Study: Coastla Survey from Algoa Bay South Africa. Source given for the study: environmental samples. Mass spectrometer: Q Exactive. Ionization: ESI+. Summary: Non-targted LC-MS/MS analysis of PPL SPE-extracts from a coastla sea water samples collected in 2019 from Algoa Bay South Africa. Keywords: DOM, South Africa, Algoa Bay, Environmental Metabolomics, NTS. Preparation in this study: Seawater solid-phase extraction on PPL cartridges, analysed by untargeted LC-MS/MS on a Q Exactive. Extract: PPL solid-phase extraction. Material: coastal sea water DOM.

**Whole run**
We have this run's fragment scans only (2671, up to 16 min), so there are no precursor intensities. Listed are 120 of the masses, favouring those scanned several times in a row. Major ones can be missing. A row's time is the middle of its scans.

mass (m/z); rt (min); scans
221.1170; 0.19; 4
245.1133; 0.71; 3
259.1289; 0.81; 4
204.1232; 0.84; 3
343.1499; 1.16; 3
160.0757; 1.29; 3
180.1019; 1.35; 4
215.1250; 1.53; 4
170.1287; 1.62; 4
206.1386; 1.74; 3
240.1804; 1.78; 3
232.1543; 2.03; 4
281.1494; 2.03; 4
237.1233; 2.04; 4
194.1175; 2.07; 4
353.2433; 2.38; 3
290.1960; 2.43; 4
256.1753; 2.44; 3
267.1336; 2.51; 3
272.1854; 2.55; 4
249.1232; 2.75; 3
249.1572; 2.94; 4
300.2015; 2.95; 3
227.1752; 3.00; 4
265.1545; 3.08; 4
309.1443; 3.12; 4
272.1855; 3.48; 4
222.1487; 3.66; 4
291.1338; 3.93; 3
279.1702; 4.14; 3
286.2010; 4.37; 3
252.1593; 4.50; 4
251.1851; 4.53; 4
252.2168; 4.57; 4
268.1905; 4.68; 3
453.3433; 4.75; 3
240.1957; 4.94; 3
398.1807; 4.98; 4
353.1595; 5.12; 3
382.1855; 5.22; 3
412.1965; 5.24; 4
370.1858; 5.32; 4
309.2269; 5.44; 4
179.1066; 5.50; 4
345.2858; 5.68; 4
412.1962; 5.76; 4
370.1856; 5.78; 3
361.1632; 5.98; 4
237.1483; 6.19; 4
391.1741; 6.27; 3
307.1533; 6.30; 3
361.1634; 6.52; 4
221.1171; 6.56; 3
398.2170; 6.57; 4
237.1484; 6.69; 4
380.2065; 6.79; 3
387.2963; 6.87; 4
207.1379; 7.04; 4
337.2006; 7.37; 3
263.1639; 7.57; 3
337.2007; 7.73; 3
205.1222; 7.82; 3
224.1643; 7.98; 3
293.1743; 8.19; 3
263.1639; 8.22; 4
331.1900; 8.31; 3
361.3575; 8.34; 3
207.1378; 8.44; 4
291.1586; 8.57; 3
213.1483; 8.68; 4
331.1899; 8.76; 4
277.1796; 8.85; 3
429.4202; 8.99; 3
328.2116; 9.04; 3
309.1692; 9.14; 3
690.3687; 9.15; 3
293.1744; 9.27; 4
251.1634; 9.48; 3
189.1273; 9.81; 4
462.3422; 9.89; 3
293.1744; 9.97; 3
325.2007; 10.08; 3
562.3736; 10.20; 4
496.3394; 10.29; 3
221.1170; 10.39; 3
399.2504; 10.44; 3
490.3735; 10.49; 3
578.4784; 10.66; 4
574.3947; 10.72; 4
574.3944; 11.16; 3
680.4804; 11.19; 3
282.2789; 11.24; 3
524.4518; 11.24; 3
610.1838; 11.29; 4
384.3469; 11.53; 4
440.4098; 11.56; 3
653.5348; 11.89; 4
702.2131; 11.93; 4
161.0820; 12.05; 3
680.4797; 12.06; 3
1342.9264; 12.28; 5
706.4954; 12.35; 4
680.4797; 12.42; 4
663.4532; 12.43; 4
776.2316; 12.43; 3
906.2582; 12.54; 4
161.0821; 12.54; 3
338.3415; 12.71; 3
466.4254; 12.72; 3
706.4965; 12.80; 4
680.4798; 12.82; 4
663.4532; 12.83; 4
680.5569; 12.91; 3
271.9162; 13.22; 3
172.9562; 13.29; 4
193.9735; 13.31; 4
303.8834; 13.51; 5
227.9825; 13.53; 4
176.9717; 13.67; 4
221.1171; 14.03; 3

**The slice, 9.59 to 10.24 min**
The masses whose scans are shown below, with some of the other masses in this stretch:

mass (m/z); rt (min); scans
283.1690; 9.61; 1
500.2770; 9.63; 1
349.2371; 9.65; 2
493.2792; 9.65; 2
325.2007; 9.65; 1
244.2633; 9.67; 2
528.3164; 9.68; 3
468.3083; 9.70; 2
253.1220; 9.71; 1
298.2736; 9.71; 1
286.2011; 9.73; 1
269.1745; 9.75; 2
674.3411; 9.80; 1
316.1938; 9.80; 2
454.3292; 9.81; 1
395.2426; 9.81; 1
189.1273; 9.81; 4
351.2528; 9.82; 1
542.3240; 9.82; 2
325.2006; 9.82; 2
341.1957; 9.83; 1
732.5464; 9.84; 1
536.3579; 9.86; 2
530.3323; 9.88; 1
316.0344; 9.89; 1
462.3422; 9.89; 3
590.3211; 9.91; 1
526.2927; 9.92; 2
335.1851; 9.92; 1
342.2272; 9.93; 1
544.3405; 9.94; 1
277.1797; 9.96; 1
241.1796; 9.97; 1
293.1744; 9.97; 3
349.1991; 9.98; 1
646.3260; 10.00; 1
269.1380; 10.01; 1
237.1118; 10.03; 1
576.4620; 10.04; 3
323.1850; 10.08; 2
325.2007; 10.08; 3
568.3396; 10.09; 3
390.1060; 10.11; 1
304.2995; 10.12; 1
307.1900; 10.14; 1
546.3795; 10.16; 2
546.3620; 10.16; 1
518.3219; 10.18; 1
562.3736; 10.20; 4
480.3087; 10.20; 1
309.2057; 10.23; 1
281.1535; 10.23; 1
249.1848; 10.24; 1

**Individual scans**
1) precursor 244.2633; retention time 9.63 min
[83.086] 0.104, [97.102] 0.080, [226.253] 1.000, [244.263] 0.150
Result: A weak lead: SPB 15:0;O, C15H33NO, [M+H]+. Confidence 0.59.
Assigned peaks: m/z 244.263 C15H34NO+ precursor; m/z 226.253 C15H32N+ (H2O lost); m/z 97.102 C7H13+; m/z 83.086 C6H11+

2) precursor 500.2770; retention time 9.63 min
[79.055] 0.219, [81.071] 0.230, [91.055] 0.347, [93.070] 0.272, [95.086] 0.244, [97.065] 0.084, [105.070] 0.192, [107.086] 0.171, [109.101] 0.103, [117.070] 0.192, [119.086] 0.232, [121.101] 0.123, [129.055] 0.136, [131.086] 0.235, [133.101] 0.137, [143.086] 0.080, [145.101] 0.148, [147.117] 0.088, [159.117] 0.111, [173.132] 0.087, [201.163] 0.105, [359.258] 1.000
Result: Lipid: LPE 20:5 (C25H42NO7P, [M+H]+).
Assigned peaks: m/z 359.258 C23H35O3+; m/z 201.163 C15H21+; m/z 173.132 C13H17+; m/z 159.117 C12H15+; m/z 147.117 C11H15+; m/z 143.086 C11H11+; m/z 131.086 C10H11+; m/z 129.055 C6H9O3+; m/z 119.086 C9H11+; m/z 117.070 C9H9+; m/z 109.101 C8H13+; m/z 107.086 C8H11+; m/z 105.070 C8H9+; m/z 97.065 C6H9O+; m/z 95.086 C7H11+; m/z 93.070 C7H9+; m/z 91.055 C7H7+; m/z 81.071 C6H9+; m/z 79.055 C6H7+

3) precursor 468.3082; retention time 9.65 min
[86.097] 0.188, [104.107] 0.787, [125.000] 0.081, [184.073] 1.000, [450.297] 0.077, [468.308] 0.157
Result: Fragments are those of a lysophosphatidylcholine. Mass fits LPC 14:0, C22H46NO7P, as [M+H]+.
Assigned peaks: m/z 468.308 C22H47NO7P+ precursor; m/z 450.297 C22H45NO6P+ (H2O lost); m/z 184.073 C5H15NO4P+; m/z 125.000 C2H6O4P+; m/z 104.107 C5H14NO+; m/z 86.097 C5H12N+

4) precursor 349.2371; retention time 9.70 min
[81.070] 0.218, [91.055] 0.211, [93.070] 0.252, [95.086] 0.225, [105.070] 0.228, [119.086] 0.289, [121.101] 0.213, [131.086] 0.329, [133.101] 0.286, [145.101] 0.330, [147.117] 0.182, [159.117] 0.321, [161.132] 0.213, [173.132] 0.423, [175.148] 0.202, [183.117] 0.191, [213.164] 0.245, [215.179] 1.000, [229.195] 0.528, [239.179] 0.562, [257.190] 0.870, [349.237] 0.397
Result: The ion is C21H33O4+. Confidence 1.00.
Assigned peaks: m/z 349.237 C21H33O4+ precursor; m/z 257.190 C18H25O+ (C3H8O3 lost); m/z 239.179 C18H23+; m/z 229.195 C17H25+; m/z 215.179 C16H23+; m/z 213.164 C16H21+; m/z 183.117 C14H15+; m/z 175.148 C13H19+; m/z 173.132 C13H17+; m/z 161.132 C12H17+; m/z 159.117 C12H15+; m/z 147.117 C11H15+; m/z 131.086 C10H11+; m/z 119.086 C9H11+; m/z 105.070 C8H9+; m/z 95.086 C7H11+; m/z 93.070 C7H9+; m/z 91.055 C7H7+; m/z 81.070 C6H9+

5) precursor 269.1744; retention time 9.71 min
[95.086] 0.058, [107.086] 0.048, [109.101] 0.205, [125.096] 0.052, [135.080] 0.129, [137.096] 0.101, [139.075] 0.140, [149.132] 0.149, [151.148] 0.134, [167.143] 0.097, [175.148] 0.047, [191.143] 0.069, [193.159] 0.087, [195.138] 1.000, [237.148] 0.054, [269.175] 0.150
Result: The ion is C15H25O4+. Confidence 1.00.
Assigned peaks: m/z 269.175 C15H25O4+ precursor; m/z 237.148 C14H21O3+ (CH4O lost); m/z 195.138 C12H19O2+ (C3H6O2 lost); m/z 193.159 C13H21O+ (C2H4O3 lost); m/z 191.143 C13H19O+ (C2H6O3 lost); m/z 175.148 C13H19+ (C2H6O4 lost); m/z 167.143 C11H19O+; m/z 151.148 C11H19+; m/z 149.132 C11H17+; m/z 139.075 C8H11O2+; m/z 137.096 C9H13O+; m/z 135.080 C9H11O+; m/z 125.096 C8H13O+; m/z 109.101 C8H13+; m/z 107.086 C8H11+; m/z 95.086 C7H11+

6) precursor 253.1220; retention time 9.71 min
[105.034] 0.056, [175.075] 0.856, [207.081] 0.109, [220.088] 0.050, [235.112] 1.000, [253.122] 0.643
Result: C17H17O2+; most likely C17H16O2 as [M+H]+. No structure assigned. Confidence 0.99.
Assigned peaks: m/z 253.122 C17H17O2+ precursor; m/z 235.112 C17H15O+ (H2O lost); m/z 207.081 C15H11O+ (C2H6O lost); m/z 175.075 C11H11O2+ (C6H6 lost); m/z 105.034 C7H5O+

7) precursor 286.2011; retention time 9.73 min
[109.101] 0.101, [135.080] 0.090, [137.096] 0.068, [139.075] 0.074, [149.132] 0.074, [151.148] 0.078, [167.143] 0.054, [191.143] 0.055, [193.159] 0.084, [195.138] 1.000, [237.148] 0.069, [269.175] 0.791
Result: The ion is C15H28NO4+. Confidence 1.00.
Assigned peaks: m/z 269.175 C15H25O4+ (NH3 lost); m/z 237.148 C14H21O3+; m/z 195.138 C12H19O2+ (C3H9NO2 lost); m/z 193.159 C13H21O+ (C2H7NO3 lost); m/z 191.143 C13H19O+; m/z 167.143 C11H19O+; m/z 151.148 C11H19+; m/z 149.132 C11H17+; m/z 139.075 C8H11O2+; m/z 137.096 C9H13O+; m/z 135.080 C9H11O+; m/z 109.101 C8H13+

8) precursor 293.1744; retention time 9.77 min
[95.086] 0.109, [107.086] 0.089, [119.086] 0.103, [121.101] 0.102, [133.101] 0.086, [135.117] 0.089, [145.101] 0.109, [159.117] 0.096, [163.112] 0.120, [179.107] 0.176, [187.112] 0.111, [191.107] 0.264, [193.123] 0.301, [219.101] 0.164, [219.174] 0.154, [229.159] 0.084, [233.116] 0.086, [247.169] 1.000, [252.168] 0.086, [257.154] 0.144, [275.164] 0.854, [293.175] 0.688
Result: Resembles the [M+H]+ spectrum of parthenolide (C=C1C(=O)OC2C1CCC(C)=CCCC1(C)OC21, m/z 249.1485); the precursor differs by +C2H4O. Formula C17H24O4, [M+H]+. The scaffold is a hypothesis.
Assigned peaks: m/z 293.175 C17H25O4+ precursor; m/z 275.164 C17H23O3+ (H2O lost); m/z 257.154 C17H21O2+ (2 H2O lost); m/z 247.169 C16H23O2+ (CH2O2 lost); m/z 229.159 C16H21O+ (CH2O2 + H2O lost); m/z 219.174 C15H23O+ (C2H2O3 lost); m/z 219.101 C13H15O3+ (C4H10O lost); m/z 191.107 C12H15O2+; m/z 187.112 C13H15O+; m/z 163.112 C11H15O+; m/z 159.117 C12H15+; m/z 119.086 C9H11+; m/z 107.086 C8H11+; m/z 95.086 C7H11+

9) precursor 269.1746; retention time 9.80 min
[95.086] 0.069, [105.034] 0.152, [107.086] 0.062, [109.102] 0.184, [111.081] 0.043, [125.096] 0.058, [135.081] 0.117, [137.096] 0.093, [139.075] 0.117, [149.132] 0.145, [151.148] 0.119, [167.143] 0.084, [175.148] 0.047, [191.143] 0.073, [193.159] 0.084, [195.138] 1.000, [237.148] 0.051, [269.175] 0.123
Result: The ion is C15H25O4+. Confidence 1.00.
Assigned peaks: m/z 269.175 C15H25O4+ precursor; m/z 237.148 C14H21O3+ (CH4O lost); m/z 195.138 C12H19O2+ (C3H6O2 lost); m/z 193.159 C13H21O+ (C2H4O3 lost); m/z 191.143 C13H19O+ (C2H6O3 lost); m/z 175.148 C13H19+ (C2H6O4 lost); m/z 167.143 C11H19O+; m/z 151.148 C11H19+; m/z 149.132 C11H17+; m/z 139.075 C8H11O2+; m/z 137.096 C9H13O+; m/z 135.081 C9H11O+; m/z 125.096 C8H13O+; m/z 111.081 C7H11O+; m/z 109.102 C8H13+; m/z 107.086 C8H11+; m/z 105.034 C7H5O+; m/z 95.086 C7H11+

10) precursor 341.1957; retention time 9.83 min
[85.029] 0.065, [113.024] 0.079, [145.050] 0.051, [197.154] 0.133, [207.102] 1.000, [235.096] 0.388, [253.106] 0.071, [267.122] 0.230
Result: C18H29O6+; most likely C18H28O6 as [M+H]+. No structure assigned. Confidence 0.90.
Assigned peaks: m/z 207.102 C12H15O3+; m/z 197.154 C12H21O2+; m/z 145.050 C6H9O4+; m/z 113.024 C5H5O3+; m/z 85.029 C4H5O2+

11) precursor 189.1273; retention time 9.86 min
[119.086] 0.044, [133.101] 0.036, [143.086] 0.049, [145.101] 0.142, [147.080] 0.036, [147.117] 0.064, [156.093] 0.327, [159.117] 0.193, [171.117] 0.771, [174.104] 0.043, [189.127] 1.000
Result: The ion is C13H17O+. Confidence 1.00.
Assigned peaks: m/z 189.127 C13H17O+ precursor; m/z 171.117 C13H15+ (H2O lost); m/z 159.117 C12H15+ (CH2O lost); m/z 156.093 C12H12+•; m/z 147.117 C11H15+ (C2H2O lost); m/z 147.080 C10H11O+ (C3H6 lost); m/z 143.086 C11H11+ (C2H6O lost); m/z 119.086 C9H11+ (C4H6O lost)

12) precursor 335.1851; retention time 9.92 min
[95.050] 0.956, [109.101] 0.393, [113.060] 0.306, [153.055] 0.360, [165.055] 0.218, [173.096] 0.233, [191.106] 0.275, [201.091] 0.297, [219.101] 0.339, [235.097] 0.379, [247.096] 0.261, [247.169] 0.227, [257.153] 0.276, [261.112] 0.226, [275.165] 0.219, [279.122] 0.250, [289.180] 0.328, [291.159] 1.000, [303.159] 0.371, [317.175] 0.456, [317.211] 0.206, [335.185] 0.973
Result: The ion is C19H27O5+. Confidence 0.99.
Assigned peaks: m/z 335.185 C19H27O5+ precursor; m/z 317.175 C19H25O4+ (H2O lost); m/z 291.159 C17H23O4+ (C2H4O lost); m/z 289.180 C18H25O3+ (CH2O2 lost); m/z 279.122 C15H19O5+ (C4H8 lost); m/z 275.165 C17H23O3+ (C2H4O2 lost); m/z 257.153 C17H21O2+ (C2H6O3 lost); m/z 247.169 C16H23O2+ (C3H4O3 lost); m/z 235.097 C13H15O4+; m/z 219.101 C13H15O3+; m/z 201.091 C13H13O2+; m/z 191.106 C12H15O2+; m/z 173.096 C12H13O+; m/z 165.055 C9H9O3+; m/z 153.055 C8H9O3+; m/z 113.060 C6H9O2+; m/z 109.101 C8H13+; m/z 95.050 C6H7O+

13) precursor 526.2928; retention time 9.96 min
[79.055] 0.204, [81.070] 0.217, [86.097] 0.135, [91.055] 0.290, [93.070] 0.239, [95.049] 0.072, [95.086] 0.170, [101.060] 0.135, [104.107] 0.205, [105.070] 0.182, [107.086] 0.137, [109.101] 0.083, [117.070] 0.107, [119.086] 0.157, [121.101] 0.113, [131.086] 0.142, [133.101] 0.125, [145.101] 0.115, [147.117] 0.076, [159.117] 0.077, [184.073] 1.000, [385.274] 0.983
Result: The ion is C27H45NO7P+. Confidence 0.99.
Assigned peaks: m/z 385.274 C25H37O3+; m/z 184.073 C5H15NO4P+; m/z 159.117 C12H15+; m/z 147.117 C11H15+; m/z 131.086 C10H11+; m/z 119.086 C9H11+; m/z 117.070 C9H9+; m/z 109.101 C8H13+; m/z 107.086 C8H11+; m/z 105.070 C8H9+; m/z 104.107 C5H14NO+; m/z 101.060 C5H9O2+; m/z 95.086 C7H11+; m/z 95.049 C6H7O+; m/z 93.070 C7H9+; m/z 91.055 C7H7+; m/z 86.097 C5H12N+; m/z 81.070 C6H9+; m/z 79.055 C6H7+

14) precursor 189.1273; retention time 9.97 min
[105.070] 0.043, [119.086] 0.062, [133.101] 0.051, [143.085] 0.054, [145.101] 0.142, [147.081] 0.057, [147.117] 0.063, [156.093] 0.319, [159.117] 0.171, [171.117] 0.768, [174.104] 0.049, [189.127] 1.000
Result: The ion is C13H17O+. Confidence 1.00.
Assigned peaks: m/z 189.127 C13H17O+ precursor; m/z 171.117 C13H15+ (H2O lost); m/z 159.117 C12H15+ (CH2O lost); m/z 156.093 C12H12+•; m/z 147.117 C11H15+ (C2H2O lost); m/z 147.081 C10H11O+ (C3H6 lost); m/z 143.085 C11H11+ (C2H6O lost); m/z 119.086 C9H11+ (C4H6O lost); m/z 105.070 C8H9+ (C5H8O lost)

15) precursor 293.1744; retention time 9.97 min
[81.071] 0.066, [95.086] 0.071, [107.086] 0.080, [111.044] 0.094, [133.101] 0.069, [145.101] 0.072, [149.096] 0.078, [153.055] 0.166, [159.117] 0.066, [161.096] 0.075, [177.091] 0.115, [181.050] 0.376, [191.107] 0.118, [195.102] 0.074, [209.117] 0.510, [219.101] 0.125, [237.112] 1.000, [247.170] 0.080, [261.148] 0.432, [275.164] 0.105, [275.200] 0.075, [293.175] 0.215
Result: The ion is C17H25O4+. Confidence 1.00.
Assigned peaks: m/z 293.175 C17H25O4+ precursor; m/z 275.164 C17H23O3+ (H2O lost); m/z 261.148 C16H21O3+ (CH4O lost); m/z 247.170 C16H23O2+ (CH2O2 lost); m/z 237.112 C13H17O4+ (C4H8 lost); m/z 219.101 C13H15O3+ (C4H10O lost); m/z 209.117 C12H17O3+ (C5H8O lost); m/z 195.102 C11H15O3+ (C6H10O lost); m/z 191.107 C12H15O2+; m/z 181.050 C9H9O4+; m/z 177.091 C11H13O2+; m/z 161.096 C11H13O+; m/z 159.117 C12H15+; m/z 153.055 C8H9O3+; m/z 149.096 C10H13O+; m/z 111.044 C6H7O2+; m/z 107.086 C8H11+; m/z 95.086 C7H11+; m/z 81.071 C6H9+

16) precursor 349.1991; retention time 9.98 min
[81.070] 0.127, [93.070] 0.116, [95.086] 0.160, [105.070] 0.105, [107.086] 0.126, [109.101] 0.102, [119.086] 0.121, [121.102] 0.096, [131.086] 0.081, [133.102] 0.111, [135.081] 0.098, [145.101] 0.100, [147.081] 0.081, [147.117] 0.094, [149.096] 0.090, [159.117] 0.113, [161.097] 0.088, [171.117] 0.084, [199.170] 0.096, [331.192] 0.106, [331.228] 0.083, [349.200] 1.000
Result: C20H29O5+; most likely C20H28O5 as [M+H]+. No structure assigned. Confidence 0.75.
Assigned peaks: m/z 349.200 C20H29O5+ precursor; m/z 331.192 C20H27O4+ (H2O lost); m/z 199.170 C12H23O2+; m/z 171.117 C13H15+; m/z 161.097 C11H13O+; m/z 159.117 C12H15+; m/z 149.096 C10H13O+; m/z 147.117 C11H15+; m/z 147.081 C10H11O+; m/z 135.081 C9H11O+; m/z 131.086 C10H11+; m/z 119.086 C9H11+; m/z 109.101 C8H13+; m/z 107.086 C8H11+; m/z 105.070 C8H9+; m/z 95.086 C7H11+; m/z 93.070 C7H9+; m/z 81.070 C6H9+

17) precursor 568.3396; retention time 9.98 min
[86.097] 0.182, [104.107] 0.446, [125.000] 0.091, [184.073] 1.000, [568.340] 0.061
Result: lysophosphatidylcholine; LPC 22:6; C30H50NO7P; [M+H]+.
Assigned peaks: m/z 568.340 C30H51NO7P+ precursor; m/z 184.073 C5H15NO4P+; m/z 125.000 C2H6O4P+; m/z 104.107 C5H14NO+; m/z 86.097 C5H12N+

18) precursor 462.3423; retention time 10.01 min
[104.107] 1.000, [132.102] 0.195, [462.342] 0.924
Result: The ion is C24H48NO7+. Confidence 0.90.
Assigned peaks: m/z 462.342 C24H48NO7+ precursor; m/z 132.102 C6H14NO2+; m/z 104.107 C5H14NO+

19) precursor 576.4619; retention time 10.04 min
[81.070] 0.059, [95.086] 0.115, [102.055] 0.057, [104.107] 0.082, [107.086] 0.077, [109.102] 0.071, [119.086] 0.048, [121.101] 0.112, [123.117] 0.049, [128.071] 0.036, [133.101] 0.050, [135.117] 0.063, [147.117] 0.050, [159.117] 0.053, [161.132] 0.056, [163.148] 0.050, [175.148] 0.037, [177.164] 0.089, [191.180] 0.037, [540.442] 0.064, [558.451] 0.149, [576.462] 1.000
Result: C35H62NO5+; most likely C35H61NO5 as [M+H]+. No structure assigned. Confidence 0.90.
Assigned peaks: m/z 576.462 C35H62NO5+ precursor; m/z 540.442 C35H58NO3+ (2 H2O lost); m/z 191.180 C14H23+; m/z 177.164 C13H21+; m/z 175.148 C13H19+; m/z 163.148 C12H19+; m/z 161.132 C12H17+; m/z 159.117 C12H15+; m/z 147.117 C11H15+; m/z 135.117 C10H15+; m/z 128.071 C6H10NO2+; m/z 123.117 C9H15+; m/z 119.086 C9H11+; m/z 109.102 C8H13+; m/z 107.086 C8H11+; m/z 104.107 C5H14NO+; m/z 102.055 C4H8NO2+; m/z 95.086 C7H11+; m/z 81.070 C6H9+

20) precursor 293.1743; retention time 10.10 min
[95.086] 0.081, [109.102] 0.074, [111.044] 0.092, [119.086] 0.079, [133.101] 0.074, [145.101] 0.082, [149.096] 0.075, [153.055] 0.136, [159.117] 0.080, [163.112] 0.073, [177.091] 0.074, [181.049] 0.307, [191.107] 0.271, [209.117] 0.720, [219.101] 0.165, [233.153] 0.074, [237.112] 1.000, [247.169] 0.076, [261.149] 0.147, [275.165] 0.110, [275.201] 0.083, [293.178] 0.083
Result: C17H25O4+; most likely C17H24O4 as [M+H]+. No structure assigned. Confidence 0.79.
Assigned peaks: m/z 293.178 C17H25O4+ precursor; m/z 275.165 C17H23O3+ (H2O lost); m/z 261.149 C16H21O3+ (CH4O lost); m/z 237.112 C13H17O4+ (C4H8 lost); m/z 219.101 C13H15O3+ (C4H10O lost); m/z 209.117 C12H17O3+ (C5H8O lost); m/z 191.107 C12H15O2+; m/z 181.049 C9H9O4+; m/z 177.091 C11H13O2+; m/z 163.112 C11H15O+; m/z 159.117 C12H15+; m/z 153.055 C8H9O3+; m/z 149.096 C10H13O+; m/z 119.086 C9H11+; m/z 111.044 C6H7O2+; m/z 109.102 C8H13+; m/z 95.086 C7H11+

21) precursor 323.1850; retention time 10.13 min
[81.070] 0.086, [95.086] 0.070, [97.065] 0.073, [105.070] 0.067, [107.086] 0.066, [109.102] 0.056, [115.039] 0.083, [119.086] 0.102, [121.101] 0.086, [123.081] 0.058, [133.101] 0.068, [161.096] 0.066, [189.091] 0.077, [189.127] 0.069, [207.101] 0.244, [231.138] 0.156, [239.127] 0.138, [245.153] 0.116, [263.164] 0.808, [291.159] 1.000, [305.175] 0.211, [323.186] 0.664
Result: C18H27O5+; most likely C18H26O5 as [M+H]+. No structure assigned. Confidence 0.91.
Assigned peaks: m/z 323.186 C18H27O5+ precursor; m/z 305.175 C18H25O4+ (H2O lost); m/z 291.159 C17H23O4+ (CH4O lost); m/z 263.164 C16H23O3+ (C2H4O2 lost); m/z 245.153 C16H21O2+ (C2H6O3 lost); m/z 231.138 C15H19O2+ (C3H8O3 lost); m/z 207.101 C12H15O3+; m/z 189.127 C13H17O+; m/z 189.091 C12H13O2+; m/z 161.096 C11H13O+; m/z 123.081 C8H11O+; m/z 119.086 C9H11+; m/z 115.039 C5H7O3+; m/z 109.102 C8H13+; m/z 107.086 C8H11+; m/z 105.070 C8H9+; m/z 97.065 C6H9O+; m/z 95.086 C7H11+; m/z 81.070 C6H9+

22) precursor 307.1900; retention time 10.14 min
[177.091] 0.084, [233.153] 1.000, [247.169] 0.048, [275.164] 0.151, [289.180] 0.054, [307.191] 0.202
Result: The ion is C18H27O4+. Confidence 1.00.
Assigned peaks: m/z 307.191 C18H27O4+ precursor; m/z 289.180 C18H25O3+ (H2O lost); m/z 275.164 C17H23O3+ (CH4O lost); m/z 247.169 C16H23O2+ (C2H4O2 lost); m/z 233.153 C15H21O2+ (C3H6O2 lost); m/z 177.091 C11H13O2+

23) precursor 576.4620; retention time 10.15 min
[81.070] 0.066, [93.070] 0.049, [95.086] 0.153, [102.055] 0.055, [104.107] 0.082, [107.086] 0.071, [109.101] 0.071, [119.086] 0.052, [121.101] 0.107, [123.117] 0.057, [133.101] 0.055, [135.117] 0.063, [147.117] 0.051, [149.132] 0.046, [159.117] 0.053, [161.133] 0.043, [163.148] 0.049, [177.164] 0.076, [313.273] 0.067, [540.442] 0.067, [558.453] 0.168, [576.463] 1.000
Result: C35H62NO5+; most likely C35H61NO5 as [M+H]+. No structure assigned. Confidence 0.90.
Assigned peaks: m/z 576.463 C35H62NO5+ precursor; m/z 558.453 C35H60NO4+ (H2O lost); m/z 540.442 C35H58NO3+ (2 H2O lost); m/z 177.164 C13H21+; m/z 163.148 C12H19+; m/z 161.133 C12H17+; m/z 159.117 C12H15+; m/z 149.132 C11H17+; m/z 147.117 C11H15+; m/z 135.117 C10H15+; m/z 123.117 C9H15+; m/z 119.086 C9H11+; m/z 109.101 C8H13+; m/z 107.086 C8H11+; m/z 104.107 C5H14NO+; m/z 102.055 C4H8NO2+; m/z 95.086 C7H11+; m/z 93.070 C7H9+; m/z 81.070 C6H9+

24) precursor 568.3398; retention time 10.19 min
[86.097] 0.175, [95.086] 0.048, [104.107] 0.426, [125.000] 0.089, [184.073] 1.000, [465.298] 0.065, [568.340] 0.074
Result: Level 3: LPC 22:6 | C30H50NO7P | [M+H]+.
Assigned peaks: m/z 568.340 C30H51NO7P+ precursor; m/z 465.298 C23H46O7P+; m/z 184.073 C5H15NO4P+; m/z 125.000 C2H6O4P+; m/z 104.107 C5H14NO+; m/z 95.086 C7H11+; m/z 86.097 C5H12N+

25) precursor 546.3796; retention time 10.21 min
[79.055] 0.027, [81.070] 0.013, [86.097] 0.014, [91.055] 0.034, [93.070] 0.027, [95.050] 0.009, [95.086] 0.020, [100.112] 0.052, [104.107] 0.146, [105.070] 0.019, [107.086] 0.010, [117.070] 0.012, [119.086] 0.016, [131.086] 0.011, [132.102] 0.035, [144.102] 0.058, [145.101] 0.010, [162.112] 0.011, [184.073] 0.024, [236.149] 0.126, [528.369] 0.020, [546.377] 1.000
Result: lyso-DGTS or lyso-DGTA betaine lipid; LDGTS 22:6; C32H51NO6; [M+H]+.
Assigned peaks: m/z 546.377 C32H52NO6+ precursor; m/z 528.369 C32H50NO5+ (H2O lost); m/z 236.149 C10H22NO5+; m/z 162.112 C7H16NO3+; m/z 144.102 C7H14NO2+; m/z 132.102 C6H14NO2+; m/z 131.086 C10H11+; m/z 119.086 C9H11+; m/z 117.070 C9H9+; m/z 107.086 C8H11+; m/z 105.070 C8H9+; m/z 100.112 C6H14N+; m/z 95.086 C7H11+; m/z 95.050 C6H7O+; m/z 93.070 C7H9+; m/z 91.055 C7H7+; m/z 81.070 C6H9+; m/z 79.055 C6H7+

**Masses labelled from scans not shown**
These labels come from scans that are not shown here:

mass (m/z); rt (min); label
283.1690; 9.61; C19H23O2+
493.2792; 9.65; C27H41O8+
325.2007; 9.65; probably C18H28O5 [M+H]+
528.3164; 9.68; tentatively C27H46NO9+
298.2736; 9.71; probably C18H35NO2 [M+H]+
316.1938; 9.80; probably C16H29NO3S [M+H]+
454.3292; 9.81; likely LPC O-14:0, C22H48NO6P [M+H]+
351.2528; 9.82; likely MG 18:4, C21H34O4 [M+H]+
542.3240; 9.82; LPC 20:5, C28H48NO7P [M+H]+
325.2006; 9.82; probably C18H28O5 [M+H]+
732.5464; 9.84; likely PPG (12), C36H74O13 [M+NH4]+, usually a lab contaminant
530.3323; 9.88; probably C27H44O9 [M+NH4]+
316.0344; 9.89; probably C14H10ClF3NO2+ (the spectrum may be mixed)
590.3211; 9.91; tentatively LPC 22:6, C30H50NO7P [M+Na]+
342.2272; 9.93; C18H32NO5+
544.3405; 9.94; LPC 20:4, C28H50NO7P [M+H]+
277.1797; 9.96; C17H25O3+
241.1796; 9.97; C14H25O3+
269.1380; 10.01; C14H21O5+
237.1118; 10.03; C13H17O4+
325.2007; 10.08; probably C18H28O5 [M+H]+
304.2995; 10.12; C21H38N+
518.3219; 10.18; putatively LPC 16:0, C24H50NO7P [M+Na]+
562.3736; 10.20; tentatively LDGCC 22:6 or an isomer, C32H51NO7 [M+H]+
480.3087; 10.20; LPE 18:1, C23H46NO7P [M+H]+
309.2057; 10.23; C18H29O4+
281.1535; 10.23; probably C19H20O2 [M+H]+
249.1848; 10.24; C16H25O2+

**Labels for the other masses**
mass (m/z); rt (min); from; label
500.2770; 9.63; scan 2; LPE 20:5, C25H42NO7P [M+H]+
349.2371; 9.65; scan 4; C21H33O4+
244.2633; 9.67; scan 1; tentatively SPB 15:0;O, C15H33NO [M+H]+
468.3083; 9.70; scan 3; LPC 14:0, C22H46NO7P [M+H]+
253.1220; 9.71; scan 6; probably C17H16O2 [M+H]+
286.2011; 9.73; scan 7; C15H28NO4+
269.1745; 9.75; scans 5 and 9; C15H25O4+
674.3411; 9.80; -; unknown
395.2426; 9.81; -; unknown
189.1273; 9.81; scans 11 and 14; C13H17O+
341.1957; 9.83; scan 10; probably C18H28O6 [M+H]+
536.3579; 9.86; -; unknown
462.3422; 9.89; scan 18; C24H48NO7+
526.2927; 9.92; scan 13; C27H45NO7P+
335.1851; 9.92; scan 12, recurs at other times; C19H27O5+ (perhaps background, or a peak's tail)
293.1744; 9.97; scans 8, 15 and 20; probably C17H24O4 [M+H]+
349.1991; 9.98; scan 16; probably C20H28O5 [M+H]+
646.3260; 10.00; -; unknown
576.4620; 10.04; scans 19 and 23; probably C35H61NO5 [M+H]+
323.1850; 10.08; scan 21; probably C18H26O5 [M+H]+
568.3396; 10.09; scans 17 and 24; LPC 22:6, C30H50NO7P [M+H]+
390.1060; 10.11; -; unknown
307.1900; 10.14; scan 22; C18H27O4+
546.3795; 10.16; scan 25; LDGTS 22:6, C32H51NO6 [M+H]+
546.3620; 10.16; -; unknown